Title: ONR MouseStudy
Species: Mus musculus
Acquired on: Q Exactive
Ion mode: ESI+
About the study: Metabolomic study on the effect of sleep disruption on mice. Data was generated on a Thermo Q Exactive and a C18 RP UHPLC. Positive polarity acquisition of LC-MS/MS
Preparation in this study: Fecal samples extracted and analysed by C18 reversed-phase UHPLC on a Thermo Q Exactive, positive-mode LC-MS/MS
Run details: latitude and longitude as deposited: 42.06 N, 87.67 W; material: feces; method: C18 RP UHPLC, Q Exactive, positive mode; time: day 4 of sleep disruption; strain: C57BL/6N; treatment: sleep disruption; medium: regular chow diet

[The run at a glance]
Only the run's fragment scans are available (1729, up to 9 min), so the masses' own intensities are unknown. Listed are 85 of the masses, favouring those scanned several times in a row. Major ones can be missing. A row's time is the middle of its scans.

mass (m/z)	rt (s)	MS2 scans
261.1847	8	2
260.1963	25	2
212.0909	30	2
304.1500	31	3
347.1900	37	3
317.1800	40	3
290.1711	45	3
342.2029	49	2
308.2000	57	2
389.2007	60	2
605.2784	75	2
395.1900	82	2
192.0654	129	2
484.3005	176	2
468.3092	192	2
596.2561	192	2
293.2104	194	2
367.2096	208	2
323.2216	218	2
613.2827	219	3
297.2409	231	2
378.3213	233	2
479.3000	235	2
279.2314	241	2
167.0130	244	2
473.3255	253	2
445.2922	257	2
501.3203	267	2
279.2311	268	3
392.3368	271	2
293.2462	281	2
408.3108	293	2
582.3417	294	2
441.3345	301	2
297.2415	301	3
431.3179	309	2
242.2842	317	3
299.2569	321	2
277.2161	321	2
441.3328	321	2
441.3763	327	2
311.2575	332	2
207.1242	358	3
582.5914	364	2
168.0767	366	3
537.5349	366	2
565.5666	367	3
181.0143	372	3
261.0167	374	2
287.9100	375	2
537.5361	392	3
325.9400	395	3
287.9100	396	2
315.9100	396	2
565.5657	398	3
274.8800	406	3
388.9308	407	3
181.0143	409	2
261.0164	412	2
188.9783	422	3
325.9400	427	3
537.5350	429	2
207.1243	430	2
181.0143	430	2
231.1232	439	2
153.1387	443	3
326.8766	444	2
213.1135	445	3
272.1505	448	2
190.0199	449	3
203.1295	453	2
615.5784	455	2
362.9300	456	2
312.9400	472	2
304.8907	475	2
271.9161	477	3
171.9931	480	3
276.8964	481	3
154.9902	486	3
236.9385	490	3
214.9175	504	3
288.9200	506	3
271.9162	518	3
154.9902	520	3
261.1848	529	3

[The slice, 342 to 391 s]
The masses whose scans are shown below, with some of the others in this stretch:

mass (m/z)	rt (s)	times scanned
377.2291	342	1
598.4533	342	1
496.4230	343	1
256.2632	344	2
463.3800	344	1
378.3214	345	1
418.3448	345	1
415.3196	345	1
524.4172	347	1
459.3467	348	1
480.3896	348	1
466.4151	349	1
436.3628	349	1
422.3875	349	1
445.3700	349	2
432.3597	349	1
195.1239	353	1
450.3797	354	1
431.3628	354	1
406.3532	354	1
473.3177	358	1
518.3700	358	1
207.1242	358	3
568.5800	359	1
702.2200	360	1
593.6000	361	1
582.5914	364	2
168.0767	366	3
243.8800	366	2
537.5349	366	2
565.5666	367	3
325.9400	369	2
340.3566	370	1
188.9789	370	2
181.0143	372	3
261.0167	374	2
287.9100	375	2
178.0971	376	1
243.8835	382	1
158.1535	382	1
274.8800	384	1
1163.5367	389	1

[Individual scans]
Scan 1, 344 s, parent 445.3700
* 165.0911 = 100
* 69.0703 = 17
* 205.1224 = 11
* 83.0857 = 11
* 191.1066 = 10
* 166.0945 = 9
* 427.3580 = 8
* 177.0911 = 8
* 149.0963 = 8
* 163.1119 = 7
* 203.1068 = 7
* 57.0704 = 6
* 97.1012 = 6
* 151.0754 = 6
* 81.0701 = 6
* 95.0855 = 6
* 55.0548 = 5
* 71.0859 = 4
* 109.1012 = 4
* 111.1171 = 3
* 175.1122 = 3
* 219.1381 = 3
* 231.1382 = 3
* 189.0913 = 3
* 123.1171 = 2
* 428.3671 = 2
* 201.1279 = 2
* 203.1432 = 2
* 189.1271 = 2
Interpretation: Likely formula C29H48O3 ([M+H]+, ion C29H49O3+).
Possible structures for C29H48O3 [M+H]+ (probability):
  Cc1c(C)c2c(c(C)c1O)CC(=O)C(C)(CCCC(C)CCCC(C)CCCC(C)C)O2 (9%)
  Cc1c(C)c2c(c(C)c1O)CCC(C)(CCCC(C)CCCC(C)CCCC1(C)CO1)O2 (in silico) (7%)
  Cc1c(C)c2c(c(C)c1O)CCC(C)(CCCC(C)CCCC(C)CCC1OC1(C)C)O2 (in silico) (3%)
  none of these (81%)
Peaks:
  55.0548 C4H7+
  57.0704 C4H9+
  69.0703 C5H9+
  71.0859 C5H11+
  81.0701 C6H9+
  83.0857 C6H11+
  95.0855 C7H11+
  97.1012 C7H13+
  109.1012 C8H13+
  149.0963 C10H13O+
  151.0754 C9H11O2+
  163.1119 C11H15O+
  165.0911 C10H13O2+
  177.0911 C11H13O2+
  191.1066 C12H15O2+
  203.1068 C13H15O2+
  205.1224 C13H17O2+
  427.3580 C29H47O2+ loss of H2O

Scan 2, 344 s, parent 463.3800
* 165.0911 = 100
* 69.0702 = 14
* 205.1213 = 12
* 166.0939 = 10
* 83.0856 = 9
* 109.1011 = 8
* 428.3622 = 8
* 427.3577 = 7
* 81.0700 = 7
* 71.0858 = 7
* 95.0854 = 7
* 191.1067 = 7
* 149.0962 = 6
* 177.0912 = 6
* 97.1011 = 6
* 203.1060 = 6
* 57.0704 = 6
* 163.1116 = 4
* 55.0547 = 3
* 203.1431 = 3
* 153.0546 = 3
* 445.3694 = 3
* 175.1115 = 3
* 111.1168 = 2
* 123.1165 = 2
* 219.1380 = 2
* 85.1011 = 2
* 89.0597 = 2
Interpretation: [M+H]+ of C29H50O4; a weak lead is Cc1c(C)c2c(c(C)c1O)CCC(C)(CCCC(C)CCCC(C)(O)CCCC(C)(C)O)O2 or something close to it. Class: Prenol lipids.
Possible structures for C29H50O4 [M+H]+ (probability):
  Cc1c(C)c2c(c(C)c1O)CCC(C)(CCCC(C)CCCC(C)(O)CCCC(C)(C)O)O2 (15%)
  Cc1c(C)c2c(c(C)c1O)CCC(C)(CCCC(C)CC(O)CC(C)CCCC(C)(C)O)O2 (5%)
  none of these (80%)
Peaks:
  57.0704 C4H9+
  69.0702 C5H9+
  71.0858 C5H11+
  81.0700 C6H9+
  83.0856 C6H11+
  95.0854 C7H11+
  97.1011 C7H13+
  109.1011 C8H13+
  149.0962 C10H13O+
  165.0911 C10H13O2+
  177.0912 C11H13O2+
  191.1067 C12H15O2+
  203.1060 C13H15O2+
  205.1213 C13H17O2+
  427.3577 C29H47O2+ loss of 2 H2O

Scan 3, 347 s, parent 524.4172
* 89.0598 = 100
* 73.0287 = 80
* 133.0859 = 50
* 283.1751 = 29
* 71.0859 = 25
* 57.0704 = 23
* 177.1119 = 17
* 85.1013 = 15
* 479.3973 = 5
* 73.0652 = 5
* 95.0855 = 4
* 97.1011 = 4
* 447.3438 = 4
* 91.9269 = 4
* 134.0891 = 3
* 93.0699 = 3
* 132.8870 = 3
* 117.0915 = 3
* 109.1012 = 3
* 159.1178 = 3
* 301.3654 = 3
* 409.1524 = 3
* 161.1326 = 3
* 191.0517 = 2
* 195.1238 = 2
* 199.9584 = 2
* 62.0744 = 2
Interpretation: Likely formula C27H54O8 ([M+NH4]+, ion C27H58NO8+).
Possible structures for C27H54O8 [M+NH4]+ (probability):
  CCCCCCCCCCCCCCOCCOCCOCCOCCOCCOCCOC=O (in silico) (14%)
  none of these (86%)
Peaks:
  57.0704 C4H9+
  71.0859 C5H11+
  73.0287 C3H5O2+
  73.0652 C4H9O+
  85.1013 C6H13+
  95.0855 C7H11+
  283.1751 C12H27O7+
  479.3973 C26H55O7+ loss of CH3NO

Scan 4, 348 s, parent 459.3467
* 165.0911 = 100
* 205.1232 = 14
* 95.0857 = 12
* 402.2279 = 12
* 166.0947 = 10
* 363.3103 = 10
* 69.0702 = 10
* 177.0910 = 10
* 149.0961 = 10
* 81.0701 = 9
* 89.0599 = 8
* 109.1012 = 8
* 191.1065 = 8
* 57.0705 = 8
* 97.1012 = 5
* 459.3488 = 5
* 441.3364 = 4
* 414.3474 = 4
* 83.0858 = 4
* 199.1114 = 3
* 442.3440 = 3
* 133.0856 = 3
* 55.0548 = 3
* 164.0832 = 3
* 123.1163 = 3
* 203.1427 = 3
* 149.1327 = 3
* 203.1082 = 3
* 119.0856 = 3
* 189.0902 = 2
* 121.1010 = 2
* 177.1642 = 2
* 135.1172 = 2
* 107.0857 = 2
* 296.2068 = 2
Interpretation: The ion is C29H47O4+.
Peaks:
  57.0705 C4H9+
  69.0702 C5H9+
  81.0701 C6H9+
  95.0857 C7H11+
  97.1012 C7H13+
  109.1012 C8H13+
  149.0961 C10H13O+
  165.0911 C10H13O2+
  177.0910 C11H13O2+
  191.1065 C12H15O2+
  205.1232 C13H17O2+
  441.3364 C29H45O3+ loss of H2O
  459.3488 C29H47O4+ (precursor)

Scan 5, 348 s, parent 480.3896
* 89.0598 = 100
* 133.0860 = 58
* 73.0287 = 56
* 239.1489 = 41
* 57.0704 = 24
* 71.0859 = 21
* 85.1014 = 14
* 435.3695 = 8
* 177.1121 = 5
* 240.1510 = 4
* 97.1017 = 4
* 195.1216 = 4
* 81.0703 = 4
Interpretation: Likely formula C25H50O7 ([M+NH4]+, ion C25H54NO7+). Class: Carboxylic acids and derivatives.
Possible structures for C25H50O7 [M+NH4]+ (probability):
  CCCCCCCCCCCCCCOCCOCCOCCOCCOCCOC=O (in silico) (11%)
  CCCCCCCCCCCCCOCCOCCOCCOCCOCCOC(C)=O (5%)
  none of these (84%)
Peaks:
  57.0704 C4H9+
  71.0859 C5H11+
  73.0287 C3H5O2+
  85.1014 C6H13+
  97.1017 C7H13+
  195.1216 C8H19O5+
  239.1489 C10H23O6+
  435.3695 C24H51O6+ loss of CH3NO

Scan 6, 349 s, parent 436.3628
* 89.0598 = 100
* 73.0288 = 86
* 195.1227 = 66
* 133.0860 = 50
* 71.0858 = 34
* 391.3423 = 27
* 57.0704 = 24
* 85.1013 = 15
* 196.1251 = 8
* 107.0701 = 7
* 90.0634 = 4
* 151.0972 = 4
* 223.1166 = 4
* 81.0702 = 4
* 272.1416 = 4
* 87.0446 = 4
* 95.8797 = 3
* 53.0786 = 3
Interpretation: Likely formula C23H46O6 ([M+NH4]+, ion C23H50NO6+).
Possible structures for C23H46O6 [M+NH4]+ (probability):
  CCCCCCCCCCCCCCOCCOCCOCCOCCOC=O (in silico) (21%)
  none of these (79%)
Peaks:
  57.0704 C4H9+
  71.0858 C5H11+
  73.0288 C3H5O2+
  85.1013 C6H13+
  107.0701 C4H11O3+
  151.0972 C6H15O4+
  195.1227 C8H19O5+
  223.1166 C9H19O6+
  391.3423 C22H47O5+ loss of CH3NO

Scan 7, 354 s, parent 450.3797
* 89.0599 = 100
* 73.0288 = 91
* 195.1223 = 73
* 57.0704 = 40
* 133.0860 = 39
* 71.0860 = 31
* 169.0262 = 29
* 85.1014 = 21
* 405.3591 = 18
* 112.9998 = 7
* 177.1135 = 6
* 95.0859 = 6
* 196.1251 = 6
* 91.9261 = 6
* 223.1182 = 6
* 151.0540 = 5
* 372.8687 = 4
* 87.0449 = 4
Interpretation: Likely formula C24H48O6 ([M+NH4]+, ion C24H52NO6+). Class: Carboxylic acids and derivatives.
Possible structures for C24H48O6 [M+NH4]+ (probability):
  CCCCCCCCCCCCCCCOCCOCCOCCOCCOC=O (in silico) (20%)
  none of these (80%)
Peaks:
  57.0704 C4H9+
  71.0860 C5H11+
  73.0288 C3H5O2+
  85.1014 C6H13+
  87.0449 C4H7O2+
  95.0859 C7H11+
  195.1223 C8H19O5+
  223.1182 C9H19O6+
  405.3591 C23H49O5+ loss of CH3NO

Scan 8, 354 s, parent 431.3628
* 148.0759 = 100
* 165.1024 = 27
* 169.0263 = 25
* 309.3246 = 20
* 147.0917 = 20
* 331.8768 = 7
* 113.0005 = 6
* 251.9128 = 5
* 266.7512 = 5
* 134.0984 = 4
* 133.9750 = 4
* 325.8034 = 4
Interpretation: Likely formula C27H46N2O2 ([M+H]+, ion C27H47N2O2+). Class: Benzene and substituted derivatives.
Peaks:
  147.0917 C9H11N2+
  148.0759 C9H10NO+
  165.1024 C9H13N2O+
  309.3246 C20H41N2+

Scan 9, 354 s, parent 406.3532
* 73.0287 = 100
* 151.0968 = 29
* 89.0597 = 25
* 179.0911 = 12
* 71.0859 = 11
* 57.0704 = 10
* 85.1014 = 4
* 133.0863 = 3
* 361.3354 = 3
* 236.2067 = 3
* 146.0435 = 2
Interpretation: Likely formula C22H44O5 ([M+NH4]+, ion C22H48NO5+).
Possible structures for C22H44O5 [M+NH4]+ (probability):
  CCCCCCCCCCCCCCCOCCOCCOCCOC=O (in silico) (16%)
  none of these (84%)
Peaks:
  57.0704 C4H9+
  71.0859 C5H11+
  73.0287 C3H5O2+
  85.1014 C6H13+
  151.0968 C6H15O4+
  179.0911 C7H15O5+

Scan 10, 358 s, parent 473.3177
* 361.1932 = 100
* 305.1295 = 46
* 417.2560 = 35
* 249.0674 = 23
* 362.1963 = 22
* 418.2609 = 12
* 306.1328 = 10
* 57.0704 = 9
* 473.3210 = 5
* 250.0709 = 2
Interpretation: Likely formula C29H45O3P ([M+H]+, ion C29H46O3P+). Class: Benzene and substituted derivatives.
Possible structures for C29H45O3P [M+H]+ (probability):
  CC(C)(C)c1ccc(OP(C)(=O)Oc2ccc(C(C)(C)C)cc2C(C)(C)C)c(C(C)(C)C)c1 (25%)
  bis(2,4-ditert-butylphenyl) methyl phosphite, COP(Oc1ccc(C(C)(C)C)cc1C(C)(C)C)Oc1ccc(C(C)(C)C)cc1C(C)(C)C (14%)
  Cc1cc(C(C)(C)C)c(OP(O)Oc2ccc(C(C)(C)C)cc2C(C)(C)C)c(C(C)(C)C)c1 (11%)
  none of these (50%)
Peaks:
  57.0704 C4H9+
  249.0674 C13H14O3P+
  305.1295 C17H22O3P+
  361.1932 C21H30O3P+
  417.2560 C25H38O3P+ loss of C4H8
  473.3210 C29H46O3P+ (precursor)

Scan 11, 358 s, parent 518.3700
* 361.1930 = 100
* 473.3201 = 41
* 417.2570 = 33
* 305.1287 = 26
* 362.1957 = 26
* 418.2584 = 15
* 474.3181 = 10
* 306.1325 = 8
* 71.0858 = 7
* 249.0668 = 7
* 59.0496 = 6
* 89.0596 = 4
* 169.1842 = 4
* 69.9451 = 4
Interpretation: Fragments with one fitting formula: 71.0858 C5H11+, 59.0496 C3H7O+.

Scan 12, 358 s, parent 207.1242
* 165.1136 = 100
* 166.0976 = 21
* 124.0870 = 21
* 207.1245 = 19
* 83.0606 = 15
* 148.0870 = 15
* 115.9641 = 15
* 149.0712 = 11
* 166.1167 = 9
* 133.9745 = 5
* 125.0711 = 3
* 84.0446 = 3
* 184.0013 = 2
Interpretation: The ion is C10H15N4O+.
Peaks:
  83.0606 C4H7N2+
  124.0870 C6H10N3+ loss of C4H5NO
  148.0870 C8H10N3+ loss of C2H5NO
  149.0712 C8H9N2O+ loss of C2H6N2
  165.1136 C8H13N4+ loss of C2H2O
  166.0976 C8H12N3O+ loss of C2H3N
  207.1245 C10H15N4O+ (precursor)

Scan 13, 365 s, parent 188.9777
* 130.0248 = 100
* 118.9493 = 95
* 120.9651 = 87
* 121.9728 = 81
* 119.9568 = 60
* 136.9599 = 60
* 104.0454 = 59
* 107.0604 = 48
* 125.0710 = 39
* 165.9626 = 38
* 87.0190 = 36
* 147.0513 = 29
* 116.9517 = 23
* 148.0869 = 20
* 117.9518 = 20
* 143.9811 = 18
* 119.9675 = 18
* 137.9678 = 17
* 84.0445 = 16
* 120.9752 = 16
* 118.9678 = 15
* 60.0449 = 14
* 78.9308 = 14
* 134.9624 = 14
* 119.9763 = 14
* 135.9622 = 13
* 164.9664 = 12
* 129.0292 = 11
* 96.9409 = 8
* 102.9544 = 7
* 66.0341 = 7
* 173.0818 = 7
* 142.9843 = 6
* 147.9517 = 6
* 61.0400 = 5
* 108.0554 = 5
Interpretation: Likely inorganic or metal-containing ion. This scan alone may not settle the call.

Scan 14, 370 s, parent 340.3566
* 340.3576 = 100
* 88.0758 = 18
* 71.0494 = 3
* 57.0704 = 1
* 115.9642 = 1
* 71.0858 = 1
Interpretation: Likely formula C22H45NO ([M+H]+, ion C22H46NO+).
Possible structures for C22H45NO [M+H]+ (probability):
  N-octadecylbutanamide, CCCCCCCCCCCCCCCCCCNC(=O)CCC (47%)
  2-methyl-N-octadecylpropanamide, CCCCCCCCCCCCCCCCCCNC(=O)C(C)C (4%)
  none of these (49%)
Peaks:
  57.0704 C4H9+
  71.0494 C4H7O+
  71.0858 C5H11+
  88.0758 C4H10NO+
  340.3576 C22H46NO+ (precursor)

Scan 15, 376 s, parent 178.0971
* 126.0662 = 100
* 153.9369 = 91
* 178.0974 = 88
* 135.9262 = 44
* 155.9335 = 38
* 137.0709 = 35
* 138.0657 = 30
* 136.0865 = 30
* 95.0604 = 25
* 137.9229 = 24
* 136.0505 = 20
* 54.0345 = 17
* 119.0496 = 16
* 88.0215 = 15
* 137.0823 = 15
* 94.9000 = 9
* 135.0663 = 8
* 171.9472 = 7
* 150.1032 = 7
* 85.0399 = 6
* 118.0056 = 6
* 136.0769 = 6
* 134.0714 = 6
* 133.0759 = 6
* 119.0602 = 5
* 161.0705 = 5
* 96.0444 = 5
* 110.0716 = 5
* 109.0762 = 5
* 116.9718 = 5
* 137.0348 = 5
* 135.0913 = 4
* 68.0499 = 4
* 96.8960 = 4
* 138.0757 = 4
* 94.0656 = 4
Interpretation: The ion is C9H12N3O+.
Peaks:
  54.0345 C3H4N+
  68.0499 C4H6N+
  85.0399 C3H5N2O+ loss of C6H7N
  94.0656 C6H8N+ loss of C3H4N2O
  95.0604 C5H7N2+ loss of C4H5NO
  96.0444 C5H6NO+ loss of C4H6N2
  109.0762 C6H9N2+ loss of C3H3NO
  110.0716 C5H8N3+ loss of C4H4O
  119.0496 C8H7O+ loss of CH5N3
  119.0602 C7H7N2+ loss of C2H5NO
  126.0662 C5H8N3O+ loss of C4H4
  133.0759 C8H9N2+ loss of CH3NO
  134.0714 C7H8N3+ loss of C2H4O
  135.0913 C8H11N2+ loss of HNCO
  136.0505 C6H6N3O+ loss of C3H6
  136.0769 C8H10NO+ loss of CH2N2
  136.0865 C7H10N3+ loss of C2H2O
  137.0709 C7H9N2O+ loss of C2H3N
  138.0657 C6H8N3O+ loss of C3H4
  150.1032 C8H12N3+ loss of CO
  161.0705 C9H9N2O+ loss of NH3
  178.0974 C9H12N3O+ (precursor)

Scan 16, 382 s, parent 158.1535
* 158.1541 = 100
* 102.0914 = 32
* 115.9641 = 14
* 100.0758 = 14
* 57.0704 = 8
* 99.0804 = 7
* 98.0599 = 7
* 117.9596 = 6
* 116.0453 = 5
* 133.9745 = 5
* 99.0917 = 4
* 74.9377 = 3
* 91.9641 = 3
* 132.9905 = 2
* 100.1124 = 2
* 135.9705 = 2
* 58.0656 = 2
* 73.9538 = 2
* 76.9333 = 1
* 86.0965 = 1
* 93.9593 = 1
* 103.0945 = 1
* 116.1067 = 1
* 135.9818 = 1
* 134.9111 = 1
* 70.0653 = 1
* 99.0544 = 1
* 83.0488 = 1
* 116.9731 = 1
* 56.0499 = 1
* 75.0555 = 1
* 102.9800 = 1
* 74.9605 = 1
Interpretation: Likely formula C9H19NO ([M+H]+, ion C9H20NO+).
Peaks:
  57.0704 C4H9+
  58.0656 C3H8N+
  86.0965 C5H12N+ loss of C4H8O
  99.0804 C6H11O+ loss of C3H9N
  100.0758 C5H10NO+ loss of C4H10
  100.1124 C6H14N+ loss of C3H6O
  102.0914 C5H12NO+ loss of C4H8
  158.1541 C9H20NO+ (precursor)

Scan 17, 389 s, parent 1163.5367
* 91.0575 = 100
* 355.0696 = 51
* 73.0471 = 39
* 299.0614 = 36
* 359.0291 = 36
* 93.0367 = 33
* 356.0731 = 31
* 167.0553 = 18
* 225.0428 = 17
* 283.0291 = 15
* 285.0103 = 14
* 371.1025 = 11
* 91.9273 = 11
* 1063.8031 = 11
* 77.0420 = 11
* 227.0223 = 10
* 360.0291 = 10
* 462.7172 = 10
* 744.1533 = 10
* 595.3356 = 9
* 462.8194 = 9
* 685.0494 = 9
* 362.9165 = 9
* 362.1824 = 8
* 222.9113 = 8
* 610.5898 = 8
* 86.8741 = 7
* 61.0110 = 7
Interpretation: Likely siloxane background ion.

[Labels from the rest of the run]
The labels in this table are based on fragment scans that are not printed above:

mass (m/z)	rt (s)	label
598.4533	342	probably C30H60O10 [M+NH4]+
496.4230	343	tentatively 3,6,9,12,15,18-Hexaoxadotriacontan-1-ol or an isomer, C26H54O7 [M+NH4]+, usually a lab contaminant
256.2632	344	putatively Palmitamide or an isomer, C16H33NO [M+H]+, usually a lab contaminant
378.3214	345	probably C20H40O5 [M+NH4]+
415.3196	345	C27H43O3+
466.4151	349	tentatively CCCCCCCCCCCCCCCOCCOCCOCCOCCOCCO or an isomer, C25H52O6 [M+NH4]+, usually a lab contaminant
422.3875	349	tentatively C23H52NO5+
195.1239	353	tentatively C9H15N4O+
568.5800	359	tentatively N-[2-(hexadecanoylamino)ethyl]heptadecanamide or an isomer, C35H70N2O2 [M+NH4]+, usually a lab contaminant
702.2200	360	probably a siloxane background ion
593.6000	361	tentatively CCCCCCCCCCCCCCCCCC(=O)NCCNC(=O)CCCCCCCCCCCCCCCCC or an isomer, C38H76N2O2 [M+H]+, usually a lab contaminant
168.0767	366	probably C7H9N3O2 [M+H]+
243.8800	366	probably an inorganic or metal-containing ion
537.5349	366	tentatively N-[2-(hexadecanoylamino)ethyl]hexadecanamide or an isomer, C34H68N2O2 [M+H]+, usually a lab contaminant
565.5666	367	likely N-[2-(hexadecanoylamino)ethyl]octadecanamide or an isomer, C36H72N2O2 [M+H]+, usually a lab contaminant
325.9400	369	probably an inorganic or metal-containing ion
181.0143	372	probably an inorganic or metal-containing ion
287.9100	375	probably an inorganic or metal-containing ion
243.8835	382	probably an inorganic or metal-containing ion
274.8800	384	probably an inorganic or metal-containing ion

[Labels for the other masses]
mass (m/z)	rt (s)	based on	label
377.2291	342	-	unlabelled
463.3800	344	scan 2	tentatively Cc1c(C)c2c(c(C)c1O)CCC(C)(CCCC(C)CCCC(C)(O)CCCC(C)(C)O)O2 or an isomer, C29H50O4 [M+H]+
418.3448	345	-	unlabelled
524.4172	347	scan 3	probably C27H54O8 [M+NH4]+
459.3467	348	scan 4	C29H47O4+
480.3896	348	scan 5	probably C25H50O7 [M+NH4]+
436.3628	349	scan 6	probably C23H46O6 [M+NH4]+
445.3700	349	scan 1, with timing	probably [M+H-H2O]+ of the molecule that gives 463.3800 (C29H50O4)
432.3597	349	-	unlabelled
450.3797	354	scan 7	probably C24H48O6 [M+NH4]+
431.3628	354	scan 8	probably C27H46N2O2 [M+H]+
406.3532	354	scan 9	probably C22H44O5 [M+NH4]+
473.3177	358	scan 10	probably C29H45O3P [M+H]+
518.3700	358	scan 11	unlabelled
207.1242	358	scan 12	C10H15N4O+
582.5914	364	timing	probably [M+NH4]+ of the molecule that gives 565.5666 (likely N-[2-(hexadecanoylamino)ethyl]octadecanamide or an isomer), usually a lab contaminant
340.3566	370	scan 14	probably C22H45NO [M+H]+
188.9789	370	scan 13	probably an inorganic or metal-containing ion
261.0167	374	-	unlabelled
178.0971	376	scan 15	C9H12N3O+
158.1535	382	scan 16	probably C9H19NO [M+H]+
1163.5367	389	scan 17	probably a siloxane background ion

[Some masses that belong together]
- At 344 s, 2 masses probably come from one molecule, tentatively Cc1c(C)c2c(c(C)c1O)CCC(C)(CCCC(C)CCCC(C)(O)CCCC(C)(C)O)O2 or an isomer (C29H50O4): 463.3800 [M+H]+ and 445.3700 [M+H-H2O]+.
- At 367 s, 2 masses probably come from one molecule, likely N-[2-(hexadecanoylamino)ethyl]octadecanamide or an isomer (C36H72N2O2), usually a lab contaminant: 565.5666 [M+H]+ and 582.5914 [M+NH4]+.